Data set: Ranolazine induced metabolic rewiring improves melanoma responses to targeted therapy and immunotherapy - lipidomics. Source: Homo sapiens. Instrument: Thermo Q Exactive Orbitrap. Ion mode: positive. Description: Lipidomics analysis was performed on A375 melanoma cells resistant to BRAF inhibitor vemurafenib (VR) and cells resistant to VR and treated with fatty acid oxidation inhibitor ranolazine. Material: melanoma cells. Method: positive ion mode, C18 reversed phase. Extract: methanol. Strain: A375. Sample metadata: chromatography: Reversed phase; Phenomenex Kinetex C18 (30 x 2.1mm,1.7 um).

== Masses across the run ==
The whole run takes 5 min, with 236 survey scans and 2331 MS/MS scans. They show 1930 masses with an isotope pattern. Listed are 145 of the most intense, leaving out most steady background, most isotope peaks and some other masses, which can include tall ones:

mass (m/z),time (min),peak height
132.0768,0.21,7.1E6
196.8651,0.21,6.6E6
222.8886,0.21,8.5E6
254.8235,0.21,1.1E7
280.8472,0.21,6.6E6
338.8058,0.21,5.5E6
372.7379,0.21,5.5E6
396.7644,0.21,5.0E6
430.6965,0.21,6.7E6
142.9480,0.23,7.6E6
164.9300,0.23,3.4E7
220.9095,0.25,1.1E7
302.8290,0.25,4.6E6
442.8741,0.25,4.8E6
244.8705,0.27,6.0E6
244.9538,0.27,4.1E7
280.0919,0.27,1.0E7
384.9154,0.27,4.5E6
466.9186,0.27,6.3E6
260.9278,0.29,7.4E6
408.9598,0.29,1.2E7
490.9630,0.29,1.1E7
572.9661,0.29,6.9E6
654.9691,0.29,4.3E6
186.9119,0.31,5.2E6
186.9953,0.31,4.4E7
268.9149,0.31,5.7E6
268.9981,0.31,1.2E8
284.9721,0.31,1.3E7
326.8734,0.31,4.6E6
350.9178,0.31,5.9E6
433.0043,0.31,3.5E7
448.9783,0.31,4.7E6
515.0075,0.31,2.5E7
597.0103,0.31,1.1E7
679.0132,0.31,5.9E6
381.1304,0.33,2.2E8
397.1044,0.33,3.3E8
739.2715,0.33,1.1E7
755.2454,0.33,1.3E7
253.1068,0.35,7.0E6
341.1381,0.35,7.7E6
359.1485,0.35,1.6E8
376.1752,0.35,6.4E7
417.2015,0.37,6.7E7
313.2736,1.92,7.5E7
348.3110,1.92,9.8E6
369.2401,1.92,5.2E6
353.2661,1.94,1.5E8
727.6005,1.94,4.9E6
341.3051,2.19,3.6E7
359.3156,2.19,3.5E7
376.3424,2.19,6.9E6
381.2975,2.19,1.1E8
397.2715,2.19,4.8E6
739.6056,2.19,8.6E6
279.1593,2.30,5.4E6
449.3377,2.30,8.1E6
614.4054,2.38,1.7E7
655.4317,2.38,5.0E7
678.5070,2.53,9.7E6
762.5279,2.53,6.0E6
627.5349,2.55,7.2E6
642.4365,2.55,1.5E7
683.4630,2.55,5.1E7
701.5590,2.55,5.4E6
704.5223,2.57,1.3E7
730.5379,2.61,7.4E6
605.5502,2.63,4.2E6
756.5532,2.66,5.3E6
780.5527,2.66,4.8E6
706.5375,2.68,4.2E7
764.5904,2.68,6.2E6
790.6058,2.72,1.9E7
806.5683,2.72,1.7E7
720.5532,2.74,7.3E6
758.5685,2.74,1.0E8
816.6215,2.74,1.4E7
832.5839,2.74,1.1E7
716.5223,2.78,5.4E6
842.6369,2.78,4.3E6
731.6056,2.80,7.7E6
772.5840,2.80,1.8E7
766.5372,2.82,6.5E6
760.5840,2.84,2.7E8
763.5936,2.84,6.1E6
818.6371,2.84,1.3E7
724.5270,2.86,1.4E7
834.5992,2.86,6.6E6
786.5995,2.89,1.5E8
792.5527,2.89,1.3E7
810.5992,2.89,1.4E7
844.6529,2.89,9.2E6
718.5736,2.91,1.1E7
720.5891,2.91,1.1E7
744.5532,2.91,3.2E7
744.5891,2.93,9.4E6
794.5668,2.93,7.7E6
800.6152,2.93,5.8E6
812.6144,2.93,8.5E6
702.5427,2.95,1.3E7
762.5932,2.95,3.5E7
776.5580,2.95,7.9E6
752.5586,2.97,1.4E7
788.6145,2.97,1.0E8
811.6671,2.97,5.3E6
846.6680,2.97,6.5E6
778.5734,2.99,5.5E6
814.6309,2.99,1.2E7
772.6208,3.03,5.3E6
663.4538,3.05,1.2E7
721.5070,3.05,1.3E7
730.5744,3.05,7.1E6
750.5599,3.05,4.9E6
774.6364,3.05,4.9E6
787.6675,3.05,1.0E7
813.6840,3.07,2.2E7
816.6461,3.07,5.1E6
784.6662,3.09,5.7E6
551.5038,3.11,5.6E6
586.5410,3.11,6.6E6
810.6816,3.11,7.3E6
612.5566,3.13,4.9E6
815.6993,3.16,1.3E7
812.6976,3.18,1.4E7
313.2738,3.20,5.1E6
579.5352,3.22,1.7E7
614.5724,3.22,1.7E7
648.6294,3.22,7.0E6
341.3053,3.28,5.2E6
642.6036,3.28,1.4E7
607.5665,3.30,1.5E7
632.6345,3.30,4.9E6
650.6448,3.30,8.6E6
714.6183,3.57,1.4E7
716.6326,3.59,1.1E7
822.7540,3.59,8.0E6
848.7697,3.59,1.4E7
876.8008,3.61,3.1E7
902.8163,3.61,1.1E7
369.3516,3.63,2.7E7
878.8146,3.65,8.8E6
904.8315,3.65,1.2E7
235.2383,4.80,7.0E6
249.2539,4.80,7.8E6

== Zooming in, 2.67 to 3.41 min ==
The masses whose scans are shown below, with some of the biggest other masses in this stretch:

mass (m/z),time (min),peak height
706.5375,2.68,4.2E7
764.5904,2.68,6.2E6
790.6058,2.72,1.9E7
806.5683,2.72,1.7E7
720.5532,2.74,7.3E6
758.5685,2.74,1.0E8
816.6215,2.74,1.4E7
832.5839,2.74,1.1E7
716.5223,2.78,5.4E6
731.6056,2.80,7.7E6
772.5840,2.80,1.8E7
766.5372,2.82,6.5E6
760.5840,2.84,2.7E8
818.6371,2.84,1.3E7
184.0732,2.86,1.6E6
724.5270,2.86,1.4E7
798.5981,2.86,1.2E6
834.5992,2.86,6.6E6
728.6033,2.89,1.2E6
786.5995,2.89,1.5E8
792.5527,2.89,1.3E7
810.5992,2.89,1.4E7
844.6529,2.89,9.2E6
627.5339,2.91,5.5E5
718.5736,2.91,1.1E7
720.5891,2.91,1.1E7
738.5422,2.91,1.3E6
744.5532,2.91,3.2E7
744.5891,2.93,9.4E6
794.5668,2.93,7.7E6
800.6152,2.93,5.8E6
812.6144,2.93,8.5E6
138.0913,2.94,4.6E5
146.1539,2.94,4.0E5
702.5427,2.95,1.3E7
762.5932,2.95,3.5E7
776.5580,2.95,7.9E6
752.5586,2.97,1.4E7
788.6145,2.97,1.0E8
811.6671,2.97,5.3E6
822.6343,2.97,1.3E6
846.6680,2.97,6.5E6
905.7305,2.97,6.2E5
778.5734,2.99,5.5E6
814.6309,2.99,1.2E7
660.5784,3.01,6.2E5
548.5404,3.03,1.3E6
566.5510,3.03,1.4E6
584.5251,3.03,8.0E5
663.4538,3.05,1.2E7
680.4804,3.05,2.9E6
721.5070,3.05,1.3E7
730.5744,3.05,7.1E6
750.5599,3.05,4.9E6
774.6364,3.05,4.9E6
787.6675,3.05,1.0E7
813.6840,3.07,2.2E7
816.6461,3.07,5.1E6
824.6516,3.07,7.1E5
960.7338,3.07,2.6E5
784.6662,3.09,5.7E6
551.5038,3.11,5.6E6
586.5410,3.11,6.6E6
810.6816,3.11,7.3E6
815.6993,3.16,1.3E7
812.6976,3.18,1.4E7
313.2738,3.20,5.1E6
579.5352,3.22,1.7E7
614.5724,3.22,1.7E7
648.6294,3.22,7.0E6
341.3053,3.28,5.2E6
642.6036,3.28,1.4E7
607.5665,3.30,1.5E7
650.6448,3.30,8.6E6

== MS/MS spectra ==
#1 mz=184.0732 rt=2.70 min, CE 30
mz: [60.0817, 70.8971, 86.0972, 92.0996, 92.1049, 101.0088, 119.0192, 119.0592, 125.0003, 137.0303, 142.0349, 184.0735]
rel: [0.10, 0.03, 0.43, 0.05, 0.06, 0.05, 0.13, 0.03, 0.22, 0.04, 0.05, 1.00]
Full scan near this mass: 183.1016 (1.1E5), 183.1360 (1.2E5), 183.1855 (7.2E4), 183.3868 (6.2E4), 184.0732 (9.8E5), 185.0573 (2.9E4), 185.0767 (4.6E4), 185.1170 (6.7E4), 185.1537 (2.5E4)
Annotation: The ion is C5H15NO4P+. May be an in-source fragment. Estimated probability 1.00.
Peak formulas, by exact mass: m/z 60.0817 C3H10N+; m/z 86.0972 C5H12N+ (H3PO4 lost); m/z 125.0003 C2H6O4P+ (C3H9N lost); m/z 184.0735 precursor

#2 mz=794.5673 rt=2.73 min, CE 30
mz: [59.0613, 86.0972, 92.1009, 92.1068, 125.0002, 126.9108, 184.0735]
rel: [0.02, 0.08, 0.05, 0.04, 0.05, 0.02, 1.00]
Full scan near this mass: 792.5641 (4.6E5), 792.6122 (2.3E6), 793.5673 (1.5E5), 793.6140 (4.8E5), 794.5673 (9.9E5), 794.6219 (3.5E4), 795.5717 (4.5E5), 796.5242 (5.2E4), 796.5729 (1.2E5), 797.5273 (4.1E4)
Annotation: The ion is C45H81NO8P+. Estimated probability 1.00. Likely class: Glycerophospholipids.
Peak formulas, by exact mass: m/z 86.0972 C5H12N+; m/z 125.0002 C2H6O4P+; m/z 184.0735 C5H15NO4P+

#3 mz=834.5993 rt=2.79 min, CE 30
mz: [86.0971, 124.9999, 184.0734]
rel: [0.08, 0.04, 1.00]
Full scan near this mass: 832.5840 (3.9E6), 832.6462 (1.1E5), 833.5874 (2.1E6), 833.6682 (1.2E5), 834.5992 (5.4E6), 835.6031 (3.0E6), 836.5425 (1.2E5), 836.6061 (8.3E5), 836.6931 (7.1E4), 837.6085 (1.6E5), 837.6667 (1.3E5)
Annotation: Level 3: PC 40:6 | C48H84NO8P | [M+H]+.
Peak formulas, by exact mass: m/z 86.0971 C5H12N+; m/z 184.0734 C5H15NO4P+

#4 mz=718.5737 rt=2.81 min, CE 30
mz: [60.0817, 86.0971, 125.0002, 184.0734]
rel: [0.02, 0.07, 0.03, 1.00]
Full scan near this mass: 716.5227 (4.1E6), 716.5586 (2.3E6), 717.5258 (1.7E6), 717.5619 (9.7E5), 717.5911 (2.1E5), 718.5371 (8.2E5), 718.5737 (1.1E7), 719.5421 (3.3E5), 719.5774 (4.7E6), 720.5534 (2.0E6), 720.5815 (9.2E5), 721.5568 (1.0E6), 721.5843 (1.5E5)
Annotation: ether phosphatidylcholine; PC O-32:1; C40H80NO7P; [M+H]+.
Peak formulas, by exact mass: m/z 86.0971 C5H12N+; m/z 184.0734 C5H15NO4P+

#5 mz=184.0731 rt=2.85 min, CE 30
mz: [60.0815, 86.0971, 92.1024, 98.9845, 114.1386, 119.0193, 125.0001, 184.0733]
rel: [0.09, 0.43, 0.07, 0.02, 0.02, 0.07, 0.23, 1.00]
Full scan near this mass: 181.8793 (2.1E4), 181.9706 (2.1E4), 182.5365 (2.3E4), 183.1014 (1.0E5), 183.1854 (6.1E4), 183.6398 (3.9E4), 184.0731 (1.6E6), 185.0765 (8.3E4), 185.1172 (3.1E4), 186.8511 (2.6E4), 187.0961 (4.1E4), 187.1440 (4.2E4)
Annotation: Appears at about the same time as scan 3, which has this ion among its fragments, so it may be a piece formed before the scan. From this scan alone: The ion is C5H15NO4P+. May be an in-source fragment. Estimated probability 1.00.
Peak formulas, by exact mass: m/z 60.0815 C3H10N+; m/z 86.0971 C5H12N+ (H3PO4 lost); m/z 98.9845 H4O4P+ (C5H11N lost); m/z 125.0001 C2H6O4P+ (C3H9N lost); m/z 184.0733 precursor

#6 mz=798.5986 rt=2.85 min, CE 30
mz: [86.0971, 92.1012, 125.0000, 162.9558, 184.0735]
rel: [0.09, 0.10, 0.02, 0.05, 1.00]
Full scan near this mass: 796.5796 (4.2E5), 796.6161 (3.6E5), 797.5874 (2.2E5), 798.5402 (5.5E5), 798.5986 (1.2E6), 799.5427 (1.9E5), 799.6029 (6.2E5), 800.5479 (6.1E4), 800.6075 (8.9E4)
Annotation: The ion is C45H85NO8P+. Estimated probability 1.00. Likely class: Glycerophospholipids.
Peak formulas, by exact mass: m/z 86.0971 C5H12N+; m/z 184.0735 C5H15NO4P+

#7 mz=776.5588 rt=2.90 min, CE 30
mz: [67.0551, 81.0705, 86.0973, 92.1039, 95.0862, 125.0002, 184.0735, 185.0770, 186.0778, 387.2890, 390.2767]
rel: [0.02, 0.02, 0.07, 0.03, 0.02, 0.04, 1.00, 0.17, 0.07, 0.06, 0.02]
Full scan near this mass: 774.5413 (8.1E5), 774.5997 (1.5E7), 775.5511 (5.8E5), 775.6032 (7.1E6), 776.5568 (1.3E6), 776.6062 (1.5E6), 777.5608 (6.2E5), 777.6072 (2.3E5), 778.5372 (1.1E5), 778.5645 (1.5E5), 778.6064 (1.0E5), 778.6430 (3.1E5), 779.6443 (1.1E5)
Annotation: Ion formula probably C45H79NO7P+.
Peak formulas, by exact mass: m/z 86.0973 C5H12N+; m/z 184.0735 C5H15NO4P+

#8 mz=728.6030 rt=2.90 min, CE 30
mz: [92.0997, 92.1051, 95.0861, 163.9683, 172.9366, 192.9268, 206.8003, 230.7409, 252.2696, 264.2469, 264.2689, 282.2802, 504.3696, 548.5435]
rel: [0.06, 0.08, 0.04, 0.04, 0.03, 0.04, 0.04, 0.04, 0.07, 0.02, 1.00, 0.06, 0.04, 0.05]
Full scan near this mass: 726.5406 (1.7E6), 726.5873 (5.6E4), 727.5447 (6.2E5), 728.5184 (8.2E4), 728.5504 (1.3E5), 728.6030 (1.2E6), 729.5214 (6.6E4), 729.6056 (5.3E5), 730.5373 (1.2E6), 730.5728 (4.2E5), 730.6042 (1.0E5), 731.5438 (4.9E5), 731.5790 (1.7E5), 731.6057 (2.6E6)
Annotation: The fragments point to hexosylceramide: HexCer 18:1;O2/18:0, C42H81NO8, [M+H]+.
Peak formulas, by exact mass: m/z 252.2696 C17H34N+; m/z 264.2689 C18H34N+; m/z 282.2802 C18H36NO+; m/z 548.5435 C36H70NO2+

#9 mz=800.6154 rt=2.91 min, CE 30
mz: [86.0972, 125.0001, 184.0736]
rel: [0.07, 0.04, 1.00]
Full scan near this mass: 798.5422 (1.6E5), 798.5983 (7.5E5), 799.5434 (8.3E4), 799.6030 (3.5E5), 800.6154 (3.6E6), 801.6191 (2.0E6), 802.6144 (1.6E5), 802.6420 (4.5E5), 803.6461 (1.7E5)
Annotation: Ion C45H87NO8P+, likely [M+H]+ of C45H86NO8P; structure open. Estimated probability 0.98.
Peak formulas, by exact mass: m/z 86.0972 C5H12N+; m/z 184.0736 C5H15NO4P+

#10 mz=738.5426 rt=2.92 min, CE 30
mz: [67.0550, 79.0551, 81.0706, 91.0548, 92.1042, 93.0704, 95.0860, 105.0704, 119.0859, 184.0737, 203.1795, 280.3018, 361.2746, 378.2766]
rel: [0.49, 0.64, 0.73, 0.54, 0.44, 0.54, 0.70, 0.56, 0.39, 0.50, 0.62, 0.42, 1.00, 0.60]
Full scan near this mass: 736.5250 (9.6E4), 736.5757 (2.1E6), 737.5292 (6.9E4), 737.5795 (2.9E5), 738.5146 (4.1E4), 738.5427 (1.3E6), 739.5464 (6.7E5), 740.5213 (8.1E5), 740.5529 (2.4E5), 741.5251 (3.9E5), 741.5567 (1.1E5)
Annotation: ether phosphatidylcholine; PC O-34:5; C42H76NO7P; [M+H]+.
Peak formulas, by exact mass: m/z 67.0550 C5H7+; m/z 79.0551 C6H7+; m/z 81.0706 C6H9+; m/z 91.0548 C7H7+; m/z 93.0704 C7H9+; m/z 95.0860 C7H11+; m/z 105.0704 C8H9+; m/z 119.0859 C9H11+; m/z 184.0737 C5H15NO4P+; m/z 280.3018 C19H38N+; m/z 361.2746 C23H37O3+

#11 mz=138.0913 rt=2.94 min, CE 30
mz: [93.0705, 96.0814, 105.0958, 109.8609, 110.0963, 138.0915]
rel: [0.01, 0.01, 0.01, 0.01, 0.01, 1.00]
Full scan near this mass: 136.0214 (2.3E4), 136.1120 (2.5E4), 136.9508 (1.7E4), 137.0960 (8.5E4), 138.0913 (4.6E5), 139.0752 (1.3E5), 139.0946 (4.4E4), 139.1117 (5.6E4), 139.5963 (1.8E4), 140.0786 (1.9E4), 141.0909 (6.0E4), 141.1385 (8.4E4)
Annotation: The ion is C8H12NO+. Estimated probability 0.97.
Peak formulas, by exact mass: m/z 93.0705 C7H9+ (CH3NO lost); m/z 96.0814 C6H10N+ (C2H2O lost); m/z 110.0963 C7H12N+ (CO lost); m/z 138.0915 precursor
Structure candidates for C8H11NO [M+H]+, most likely first: 7% 1,3,3a,4,5,6-hexahydroindol-2-one, O=C1CC2CCCC=C2N1; 4% 6-prop-2-enyl-3,4-dihydro-1H-pyridin-2-one, C=CCC1=CCCC(=O)N1; 3% 1,3,4,4a,5,6-hexahydrocyclopenta[b]pyridin-2-one, O=C1CCC2CCC=C2N1; 86% none of these

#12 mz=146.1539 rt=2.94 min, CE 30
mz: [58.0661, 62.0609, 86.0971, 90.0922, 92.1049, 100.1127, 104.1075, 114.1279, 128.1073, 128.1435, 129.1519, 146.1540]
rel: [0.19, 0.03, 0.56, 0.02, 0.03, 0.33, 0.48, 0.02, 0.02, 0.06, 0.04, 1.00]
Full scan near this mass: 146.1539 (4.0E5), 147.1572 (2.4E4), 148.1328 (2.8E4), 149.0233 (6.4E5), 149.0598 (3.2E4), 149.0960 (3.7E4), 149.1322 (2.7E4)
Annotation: Ion C8H20NO+, likely [M+H]+ of C8H19NO; structure open. Estimated probability 0.90. Likely class: Organonitrogen compounds.
Peak formulas, by exact mass: m/z 58.0661 C3H8N+ (C5H12O lost); m/z 62.0609 C2H8NO+ (C6H12 lost); m/z 86.0971 C5H12N+ (C3H8O lost); m/z 100.1127 C6H14N+ (C2H6O lost); m/z 104.1075 C5H14NO+ (C3H6 lost); m/z 128.1435 C8H18N+ (H2O lost); m/z 146.1540 precursor
Structure candidates for C8H19NO [M+H]+, most likely first: 31% N-ethyl-N-propylpropan-1-amine oxide, CCC[N+]([O-])(CC)CCC; 6% CCCC[N+](C)([O-])CCC (in silico); 63% none of these

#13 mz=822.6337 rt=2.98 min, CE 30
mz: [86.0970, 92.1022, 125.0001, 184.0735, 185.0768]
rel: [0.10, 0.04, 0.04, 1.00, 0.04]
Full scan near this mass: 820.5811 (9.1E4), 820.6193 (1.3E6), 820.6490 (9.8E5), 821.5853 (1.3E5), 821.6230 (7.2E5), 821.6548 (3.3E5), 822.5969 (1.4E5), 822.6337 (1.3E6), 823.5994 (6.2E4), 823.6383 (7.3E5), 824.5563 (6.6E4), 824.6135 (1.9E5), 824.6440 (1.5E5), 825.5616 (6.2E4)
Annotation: [M+H]+ of PC O-40:5, C48H88NO7P (rule-based lipid annotation). Only the total of carbons and double bonds is known.
Peak formulas, by exact mass: m/z 86.0970 C5H12N+; m/z 184.0735 C5H15NO4P+

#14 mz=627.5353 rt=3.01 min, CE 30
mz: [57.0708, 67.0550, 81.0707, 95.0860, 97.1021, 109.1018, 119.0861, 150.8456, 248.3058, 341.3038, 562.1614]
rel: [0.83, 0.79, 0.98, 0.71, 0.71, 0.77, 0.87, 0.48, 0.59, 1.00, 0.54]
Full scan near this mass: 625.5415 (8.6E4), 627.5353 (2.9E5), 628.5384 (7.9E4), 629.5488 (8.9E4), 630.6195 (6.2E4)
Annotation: Ion formula probably C41H71O4+. The call may need more than this one scan. Estimated probability 0.67.
Peak formulas, by exact mass: m/z 57.0708 C4H9+; m/z 67.0550 C5H7+; m/z 81.0707 C6H9+; m/z 95.0860 C7H11+; m/z 97.1021 C7H13+; m/z 109.1018 C8H13+; m/z 119.0861 C9H11+

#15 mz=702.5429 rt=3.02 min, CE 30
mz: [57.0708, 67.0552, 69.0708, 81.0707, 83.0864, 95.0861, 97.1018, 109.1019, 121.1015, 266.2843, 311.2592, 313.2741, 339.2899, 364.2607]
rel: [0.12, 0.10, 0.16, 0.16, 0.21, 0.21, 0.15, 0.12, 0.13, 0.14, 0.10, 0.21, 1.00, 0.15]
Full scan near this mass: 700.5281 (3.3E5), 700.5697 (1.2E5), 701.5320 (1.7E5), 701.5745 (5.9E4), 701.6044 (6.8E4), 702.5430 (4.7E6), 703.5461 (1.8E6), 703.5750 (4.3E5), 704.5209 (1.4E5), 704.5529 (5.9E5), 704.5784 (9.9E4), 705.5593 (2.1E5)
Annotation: The ion is C39H77NO7P+. Estimated probability 1.00.
Peak formulas, by exact mass: m/z 57.0708 C4H9+; m/z 67.0552 C5H7+; m/z 69.0708 C5H9+; m/z 81.0707 C6H9+; m/z 83.0864 C6H11+; m/z 95.0861 C7H11+; m/z 97.1018 C7H13+; m/z 109.1019 C8H13+; m/z 121.1015 C9H13+; m/z 311.2592 C19H35O3+; m/z 313.2741 C19H37O3+; m/z 339.2899 C21H39O3+

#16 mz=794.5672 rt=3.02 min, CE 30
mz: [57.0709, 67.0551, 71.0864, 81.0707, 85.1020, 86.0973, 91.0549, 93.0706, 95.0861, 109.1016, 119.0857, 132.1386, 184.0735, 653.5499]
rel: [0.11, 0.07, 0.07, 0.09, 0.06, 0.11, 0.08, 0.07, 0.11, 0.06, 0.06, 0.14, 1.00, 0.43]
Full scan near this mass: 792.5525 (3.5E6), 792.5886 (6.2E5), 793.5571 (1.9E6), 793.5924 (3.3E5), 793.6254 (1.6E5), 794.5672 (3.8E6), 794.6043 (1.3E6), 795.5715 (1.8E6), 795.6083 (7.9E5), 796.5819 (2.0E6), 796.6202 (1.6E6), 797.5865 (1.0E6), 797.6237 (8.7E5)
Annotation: The ion is C45H81NO8P+. Estimated probability 0.95. Likely class: Glycerophospholipids.
Peak formulas, by exact mass: m/z 57.0709 C4H9+; m/z 67.0551 C5H7+; m/z 71.0864 C5H11+; m/z 81.0707 C6H9+; m/z 85.1020 C6H13+; m/z 86.0973 C5H12N+; m/z 91.0549 C7H7+; m/z 93.0706 C7H9+; m/z 95.0861 C7H11+; m/z 109.1016 C8H13+; m/z 119.0857 C9H11+; m/z 132.1386 C7H18NO+; m/z 184.0735 C5H15NO4P+

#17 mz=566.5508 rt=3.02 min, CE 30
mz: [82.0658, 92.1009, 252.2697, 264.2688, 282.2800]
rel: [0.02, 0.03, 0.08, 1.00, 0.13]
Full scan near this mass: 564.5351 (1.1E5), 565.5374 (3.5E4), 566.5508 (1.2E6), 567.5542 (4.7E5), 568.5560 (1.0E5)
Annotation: ceramide; Cer 18:1;O2/18:0; C36H71NO3; [M+H]+.
Peak formulas, by exact mass: m/z 252.2697 C17H34N+; m/z 264.2688 C18H34N+; m/z 282.2800 C18H36NO+

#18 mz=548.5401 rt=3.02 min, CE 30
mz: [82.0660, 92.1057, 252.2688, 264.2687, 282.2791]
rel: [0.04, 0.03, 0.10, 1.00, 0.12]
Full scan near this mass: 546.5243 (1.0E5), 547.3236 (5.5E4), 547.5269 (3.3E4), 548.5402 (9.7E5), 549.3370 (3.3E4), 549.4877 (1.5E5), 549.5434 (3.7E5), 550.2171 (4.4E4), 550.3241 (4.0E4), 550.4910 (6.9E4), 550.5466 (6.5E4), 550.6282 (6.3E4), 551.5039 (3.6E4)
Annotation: Fragments are those of a ceramide. Mass fits Cer 18:1;O2/18:0, C36H71NO3, as [M+H-H2O]+.

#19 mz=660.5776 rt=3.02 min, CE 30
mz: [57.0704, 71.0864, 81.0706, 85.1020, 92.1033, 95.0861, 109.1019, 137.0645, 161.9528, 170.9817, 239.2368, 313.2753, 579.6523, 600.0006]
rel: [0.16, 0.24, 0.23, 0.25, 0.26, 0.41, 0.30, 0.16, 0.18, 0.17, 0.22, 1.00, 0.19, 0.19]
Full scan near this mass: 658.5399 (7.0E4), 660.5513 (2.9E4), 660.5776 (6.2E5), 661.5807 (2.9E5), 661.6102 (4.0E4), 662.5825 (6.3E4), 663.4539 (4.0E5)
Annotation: Ion C38H78NO7+, likely [M+NH4]+ of C38H74O7; structure open. Estimated probability 0.95. Likely class: Glycerolipids.
Peak formulas, by exact mass: m/z 57.0704 C4H9+; m/z 71.0864 C5H11+; m/z 81.0706 C6H9+; m/z 85.1020 C6H13+; m/z 95.0861 C7H11+; m/z 109.1019 C8H13+; m/z 313.2753 C19H37O3+
Structure candidates for C38H74O7 [M+NH4]+, most likely first: 9% CCCCCCCCCCCCCCCC(=O)OCC(O)COCC(O)COC(=O)CCCCCCCCCCCCCCC (in silico); 8% CC(C)CCCCCCCCCCCCC(=O)OCC(O)COCC(O)COC(=O)CCCCCCCCCCCCC(C)C; 3% CCCCCCCCCCCCCCCC(=O)OCC(CO)OC(CO)COC(=O)CCCCCCCCCCCCCCC; 80% none of these

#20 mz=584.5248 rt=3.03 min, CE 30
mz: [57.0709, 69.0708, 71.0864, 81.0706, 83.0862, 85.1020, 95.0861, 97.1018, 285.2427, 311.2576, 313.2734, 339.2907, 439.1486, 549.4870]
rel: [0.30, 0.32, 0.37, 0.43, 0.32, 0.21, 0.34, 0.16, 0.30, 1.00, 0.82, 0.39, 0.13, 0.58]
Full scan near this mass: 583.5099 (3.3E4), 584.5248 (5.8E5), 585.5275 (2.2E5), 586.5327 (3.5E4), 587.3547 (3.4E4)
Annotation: diacylglycerol; DG 32:1; C35H66O5; [M+NH4]+.
Peak formulas, by exact mass: m/z 57.0709 C4H9+; m/z 69.0708 C5H9+; m/z 71.0864 C5H11+; m/z 81.0706 C6H9+; m/z 83.0862 C6H11+; m/z 85.1020 C6H13+; m/z 95.0861 C7H11+; m/z 97.1018 C7H13+; m/z 285.2427 C17H33O3+; m/z 339.2907 C21H39O3+

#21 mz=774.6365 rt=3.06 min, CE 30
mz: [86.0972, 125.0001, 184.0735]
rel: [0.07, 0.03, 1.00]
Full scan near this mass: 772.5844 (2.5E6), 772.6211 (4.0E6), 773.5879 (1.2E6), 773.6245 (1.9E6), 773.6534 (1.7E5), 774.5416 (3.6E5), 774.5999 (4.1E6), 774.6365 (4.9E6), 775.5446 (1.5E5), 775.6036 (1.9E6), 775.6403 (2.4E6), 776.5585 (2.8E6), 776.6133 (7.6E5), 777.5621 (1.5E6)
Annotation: Level 3: PC O-36:1 | C44H88NO7P | [M+H]+.
Peak formulas, by exact mass: m/z 86.0972 C5H12N+; m/z 184.0735 C5H15NO4P+

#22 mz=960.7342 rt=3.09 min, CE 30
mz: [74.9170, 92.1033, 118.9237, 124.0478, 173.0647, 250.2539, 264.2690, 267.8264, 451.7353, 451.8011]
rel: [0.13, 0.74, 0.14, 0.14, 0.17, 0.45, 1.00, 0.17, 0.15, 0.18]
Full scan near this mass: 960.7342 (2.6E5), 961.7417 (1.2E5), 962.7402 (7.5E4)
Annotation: Probably Hex2Cer 41:1;O2, C53H101NO13, as [M+H]+. Some main peaks are unassigned, so the spectrum may be mixed.

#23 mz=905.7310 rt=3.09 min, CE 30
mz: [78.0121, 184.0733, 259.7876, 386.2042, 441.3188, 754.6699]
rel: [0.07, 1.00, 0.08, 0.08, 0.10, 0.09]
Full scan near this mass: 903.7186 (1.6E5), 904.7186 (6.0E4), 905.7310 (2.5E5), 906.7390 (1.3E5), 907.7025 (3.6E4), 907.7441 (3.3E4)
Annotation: Ion C50H102N2O9P+, likely [M+NH4]+ of C50H98NO9P; structure open. Estimated probability 0.74.

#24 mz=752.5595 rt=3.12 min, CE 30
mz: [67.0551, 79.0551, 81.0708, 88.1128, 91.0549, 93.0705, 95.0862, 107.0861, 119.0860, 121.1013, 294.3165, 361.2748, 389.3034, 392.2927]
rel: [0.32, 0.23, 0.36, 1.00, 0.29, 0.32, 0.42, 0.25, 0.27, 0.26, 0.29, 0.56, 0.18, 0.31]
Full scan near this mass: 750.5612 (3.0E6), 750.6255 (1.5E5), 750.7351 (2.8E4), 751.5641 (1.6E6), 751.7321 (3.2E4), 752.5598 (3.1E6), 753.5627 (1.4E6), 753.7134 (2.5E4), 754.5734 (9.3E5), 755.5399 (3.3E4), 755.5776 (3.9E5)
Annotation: The ion is C43H79NO7P+. Estimated probability 0.99. Likely class: Glycerophospholipids.
Peak formulas, by exact mass: m/z 67.0551 C5H7+; m/z 79.0551 C6H7+; m/z 81.0708 C6H9+; m/z 88.1128 C5H14N+; m/z 91.0549 C7H7+; m/z 93.0705 C7H9+; m/z 95.0862 C7H11+; m/z 107.0861 C8H11+; m/z 119.0860 C9H11+; m/z 121.1013 C9H13+; m/z 294.3165 C20H40N+; m/z 361.2748 C23H37O3+; m/z 392.2927 C24H40O4+•

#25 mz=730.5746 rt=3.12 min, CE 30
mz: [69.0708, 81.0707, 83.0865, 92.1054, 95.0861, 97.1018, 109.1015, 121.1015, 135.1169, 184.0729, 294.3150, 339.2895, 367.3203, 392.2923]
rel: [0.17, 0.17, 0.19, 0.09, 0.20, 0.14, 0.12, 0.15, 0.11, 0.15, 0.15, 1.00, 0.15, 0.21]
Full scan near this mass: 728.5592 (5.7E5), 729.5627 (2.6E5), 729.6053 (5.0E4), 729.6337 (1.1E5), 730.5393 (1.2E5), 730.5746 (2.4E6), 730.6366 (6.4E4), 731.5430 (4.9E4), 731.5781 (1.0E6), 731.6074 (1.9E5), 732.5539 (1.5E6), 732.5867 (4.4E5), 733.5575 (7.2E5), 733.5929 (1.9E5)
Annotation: The ion is C41H81NO7P+.

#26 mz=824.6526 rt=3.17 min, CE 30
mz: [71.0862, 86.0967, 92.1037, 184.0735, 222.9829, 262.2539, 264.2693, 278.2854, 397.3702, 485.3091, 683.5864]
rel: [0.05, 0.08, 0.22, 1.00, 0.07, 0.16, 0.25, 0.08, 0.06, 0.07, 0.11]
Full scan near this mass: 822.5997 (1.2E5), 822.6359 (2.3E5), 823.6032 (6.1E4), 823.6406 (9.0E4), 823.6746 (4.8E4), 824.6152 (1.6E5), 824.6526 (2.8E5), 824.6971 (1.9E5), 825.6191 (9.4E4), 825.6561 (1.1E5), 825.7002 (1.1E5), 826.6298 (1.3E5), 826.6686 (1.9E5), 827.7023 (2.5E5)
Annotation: Ion C48H91NO7P+, likely [M+H]+ of C48H90NO7P; structure open. Estimated probability 0.83. Likely class: Glycerophospholipids. The spectrum may be mixed.
Peak formulas, by exact mass: m/z 71.0862 C5H11+; m/z 86.0967 C5H12N+; m/z 184.0735 C5H15NO4P+; m/z 262.2539 C18H32N+; m/z 264.2693 C18H34N+; m/z 278.2854 C19H36N+; m/z 397.3702 C25H49O3+

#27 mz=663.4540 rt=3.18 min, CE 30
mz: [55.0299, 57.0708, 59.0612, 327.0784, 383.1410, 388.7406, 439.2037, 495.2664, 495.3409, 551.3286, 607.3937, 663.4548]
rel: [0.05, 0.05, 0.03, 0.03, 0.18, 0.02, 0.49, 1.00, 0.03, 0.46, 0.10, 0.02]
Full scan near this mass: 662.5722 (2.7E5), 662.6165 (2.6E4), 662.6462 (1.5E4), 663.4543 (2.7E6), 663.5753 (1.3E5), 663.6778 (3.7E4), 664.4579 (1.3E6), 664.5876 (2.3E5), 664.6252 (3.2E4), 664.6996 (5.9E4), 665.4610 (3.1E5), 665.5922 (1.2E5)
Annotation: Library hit: Tris(2,4-di-tert-butylphenyl)phosphate; C42H63O4P; [M+H]+; CC(C)(C)c1ccc(OP(=O)(Oc2ccc(C(C)(C)C)cc2C(C)(C)C)Oc2ccc(C(C)(C)C)cc2C(C)(C)C)c(C(C)(C)C)c1.
Peak formulas, by exact mass: m/z 383.1410 C22H24O4P+; m/z 439.2037 C26H32O4P+; m/z 495.2664 C30H40O4P+; m/z 607.3937 C38H56O4P+ (C4H8 lost); m/z 663.4548 precursor

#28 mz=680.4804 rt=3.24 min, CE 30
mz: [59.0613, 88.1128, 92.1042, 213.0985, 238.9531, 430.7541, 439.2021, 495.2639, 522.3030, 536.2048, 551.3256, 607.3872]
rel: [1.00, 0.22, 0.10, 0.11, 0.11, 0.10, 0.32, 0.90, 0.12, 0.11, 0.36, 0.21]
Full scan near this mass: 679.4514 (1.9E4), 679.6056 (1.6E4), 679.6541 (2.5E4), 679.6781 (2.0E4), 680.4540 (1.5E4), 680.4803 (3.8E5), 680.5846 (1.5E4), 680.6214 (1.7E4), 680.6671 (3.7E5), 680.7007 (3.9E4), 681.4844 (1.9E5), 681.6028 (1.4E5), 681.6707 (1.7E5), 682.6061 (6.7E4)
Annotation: Appears at about the same time as scan 27, and together they fit one molecule, C42H63O4P, as [M+H]+ there and [M+NH4]+ here. So this ion is probably C42H67NO4P+.

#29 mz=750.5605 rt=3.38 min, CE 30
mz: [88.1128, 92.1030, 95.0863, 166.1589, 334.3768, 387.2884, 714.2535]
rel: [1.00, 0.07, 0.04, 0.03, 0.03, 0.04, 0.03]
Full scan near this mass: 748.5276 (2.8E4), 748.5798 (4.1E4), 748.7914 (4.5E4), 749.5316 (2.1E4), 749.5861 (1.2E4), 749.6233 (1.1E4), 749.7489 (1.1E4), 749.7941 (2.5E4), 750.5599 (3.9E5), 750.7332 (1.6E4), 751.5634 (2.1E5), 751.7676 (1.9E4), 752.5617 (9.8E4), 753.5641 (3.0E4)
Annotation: By mass alone: 88.1128 C5H14N+. Formula candidates: C42H76N3O8+, score 0.11.

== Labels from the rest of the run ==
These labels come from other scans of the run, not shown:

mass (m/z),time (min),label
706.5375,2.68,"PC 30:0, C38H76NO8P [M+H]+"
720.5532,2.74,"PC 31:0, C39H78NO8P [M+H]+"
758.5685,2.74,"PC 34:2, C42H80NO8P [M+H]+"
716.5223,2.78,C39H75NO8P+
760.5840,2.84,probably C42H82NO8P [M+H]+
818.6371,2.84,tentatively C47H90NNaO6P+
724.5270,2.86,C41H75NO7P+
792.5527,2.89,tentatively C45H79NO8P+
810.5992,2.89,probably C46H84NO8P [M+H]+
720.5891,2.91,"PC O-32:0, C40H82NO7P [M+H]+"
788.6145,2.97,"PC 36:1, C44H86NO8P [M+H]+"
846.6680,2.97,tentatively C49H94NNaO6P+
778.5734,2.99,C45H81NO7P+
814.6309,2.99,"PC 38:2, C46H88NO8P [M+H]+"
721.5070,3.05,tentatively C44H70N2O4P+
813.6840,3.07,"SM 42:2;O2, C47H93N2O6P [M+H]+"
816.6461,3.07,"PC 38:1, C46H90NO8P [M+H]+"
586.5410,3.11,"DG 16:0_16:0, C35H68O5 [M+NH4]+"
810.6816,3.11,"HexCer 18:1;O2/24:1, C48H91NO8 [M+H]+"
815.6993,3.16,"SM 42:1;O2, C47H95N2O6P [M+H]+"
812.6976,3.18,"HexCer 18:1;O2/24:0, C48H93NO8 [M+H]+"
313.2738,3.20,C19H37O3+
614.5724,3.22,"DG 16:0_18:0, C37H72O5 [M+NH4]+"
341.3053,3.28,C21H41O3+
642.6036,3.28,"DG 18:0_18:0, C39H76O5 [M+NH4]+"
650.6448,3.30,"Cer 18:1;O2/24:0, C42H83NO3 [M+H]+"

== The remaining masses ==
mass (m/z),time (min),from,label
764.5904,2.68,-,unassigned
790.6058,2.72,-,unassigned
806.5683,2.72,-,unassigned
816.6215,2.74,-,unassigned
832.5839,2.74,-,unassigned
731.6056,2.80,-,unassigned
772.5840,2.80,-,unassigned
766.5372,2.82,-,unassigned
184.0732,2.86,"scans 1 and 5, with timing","C5H15NO4P+, probably an in-source fragment of the molecule that gives 718.5736 (PC O-32:1)"
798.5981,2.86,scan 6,C45H85NO8P+
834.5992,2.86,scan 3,"PC 40:6, C48H84NO8P [M+H]+"
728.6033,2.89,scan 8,"HexCer 18:1;O2/18:0, C42H81NO8 [M+H]+"
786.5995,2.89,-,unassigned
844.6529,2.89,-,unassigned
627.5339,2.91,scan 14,tentatively C41H71O4+
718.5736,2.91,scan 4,"PC O-32:1, C40H80NO7P [M+H]+"
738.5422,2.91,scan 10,"PC O-34:5, C42H76NO7P [M+H]+"
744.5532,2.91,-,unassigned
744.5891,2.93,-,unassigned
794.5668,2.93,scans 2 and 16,C45H81NO8P+
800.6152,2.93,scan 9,probably C45H86NO8P [M+H]+
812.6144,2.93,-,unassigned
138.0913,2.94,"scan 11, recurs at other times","C8H12NO+ (perhaps background, or a peak's tail)"
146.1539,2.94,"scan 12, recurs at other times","probably C8H19NO [M+H]+ (perhaps background, or a peak's tail)"
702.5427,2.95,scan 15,C39H77NO7P+
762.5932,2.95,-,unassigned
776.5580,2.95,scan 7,tentatively C45H79NO7P+
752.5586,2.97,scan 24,C43H79NO7P+
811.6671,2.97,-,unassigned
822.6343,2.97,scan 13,"PC O-40:5, C48H88NO7P [M+H]+"
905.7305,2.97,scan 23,probably C50H98NO9P [M+NH4]+
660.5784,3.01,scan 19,probably C38H74O7 [M+NH4]+
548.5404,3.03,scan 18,"Cer 18:1;O2/18:0, C36H71NO3 [M+H-H2O]+"
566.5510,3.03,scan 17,"Cer 18:1;O2/18:0, C36H71NO3 [M+H]+"
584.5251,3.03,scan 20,"DG 32:1, C35H66O5 [M+NH4]+"
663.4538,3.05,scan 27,"putatively Tris(2,4-di-tert-butylphenyl)phosphate, C42H63O4P [M+H]+, usually a lab contaminant"
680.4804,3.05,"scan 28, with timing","probably [M+NH4]+ of the molecule that gives 663.4538 (putatively Tris(2,4-di-tert-butylphenyl)phosphate), usually a lab contaminant"
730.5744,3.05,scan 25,probably C41H81NO7P+
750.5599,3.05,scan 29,unassigned
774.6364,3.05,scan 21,"PC O-36:1, C44H88NO7P [M+H]+"
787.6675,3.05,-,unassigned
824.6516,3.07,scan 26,probably C48H90NO7P [M+H]+ (the spectrum may be mixed)
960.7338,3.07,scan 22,"likely Hex2Cer 41:1;O2, C53H101NO13 [M+H]+ (the spectrum may be mixed)"
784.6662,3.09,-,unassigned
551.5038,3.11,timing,probably [M+H-H2O]+ of the molecule that gives 586.5410 (DG 16:0_16:0)
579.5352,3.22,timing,probably [M+H-H2O]+ of the molecule that gives 614.5724 (DG 16:0_18:0)
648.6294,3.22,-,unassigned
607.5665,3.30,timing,probably [M+H-H2O]+ of the molecule that gives 642.6036 (DG 18:0_18:0)

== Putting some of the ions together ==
- At 2.91 min, 2 masses probably come from one molecule, PC O-32:1 (C40H80NO7P): 718.5736 [M+H]+ and 184.0732 fragment.
- At 3.05 min, 2 masses probably come from one molecule, putatively Tris(2,4-di-tert-butylphenyl)phosphate (C42H63O4P), usually a lab contaminant: 663.4538 [M+H]+ and 680.4804 [M+NH4]+.
- At 3.11 min, 2 masses probably come from one molecule, DG 16:0_16:0 (C35H68O5): 586.5410 [M+NH4]+ and 551.5038 [M+H-H2O]+.
- At 3.22 min, 2 masses probably come from one molecule, DG 16:0_18:0 (C37H72O5): 614.5724 [M+NH4]+ and 579.5352 [M+H-H2O]+.
- At 3.28 min, 2 masses probably come from one molecule, DG 18:0_18:0 (C39H76O5): 642.6036 [M+NH4]+ and 607.5665 [M+H-H2O]+.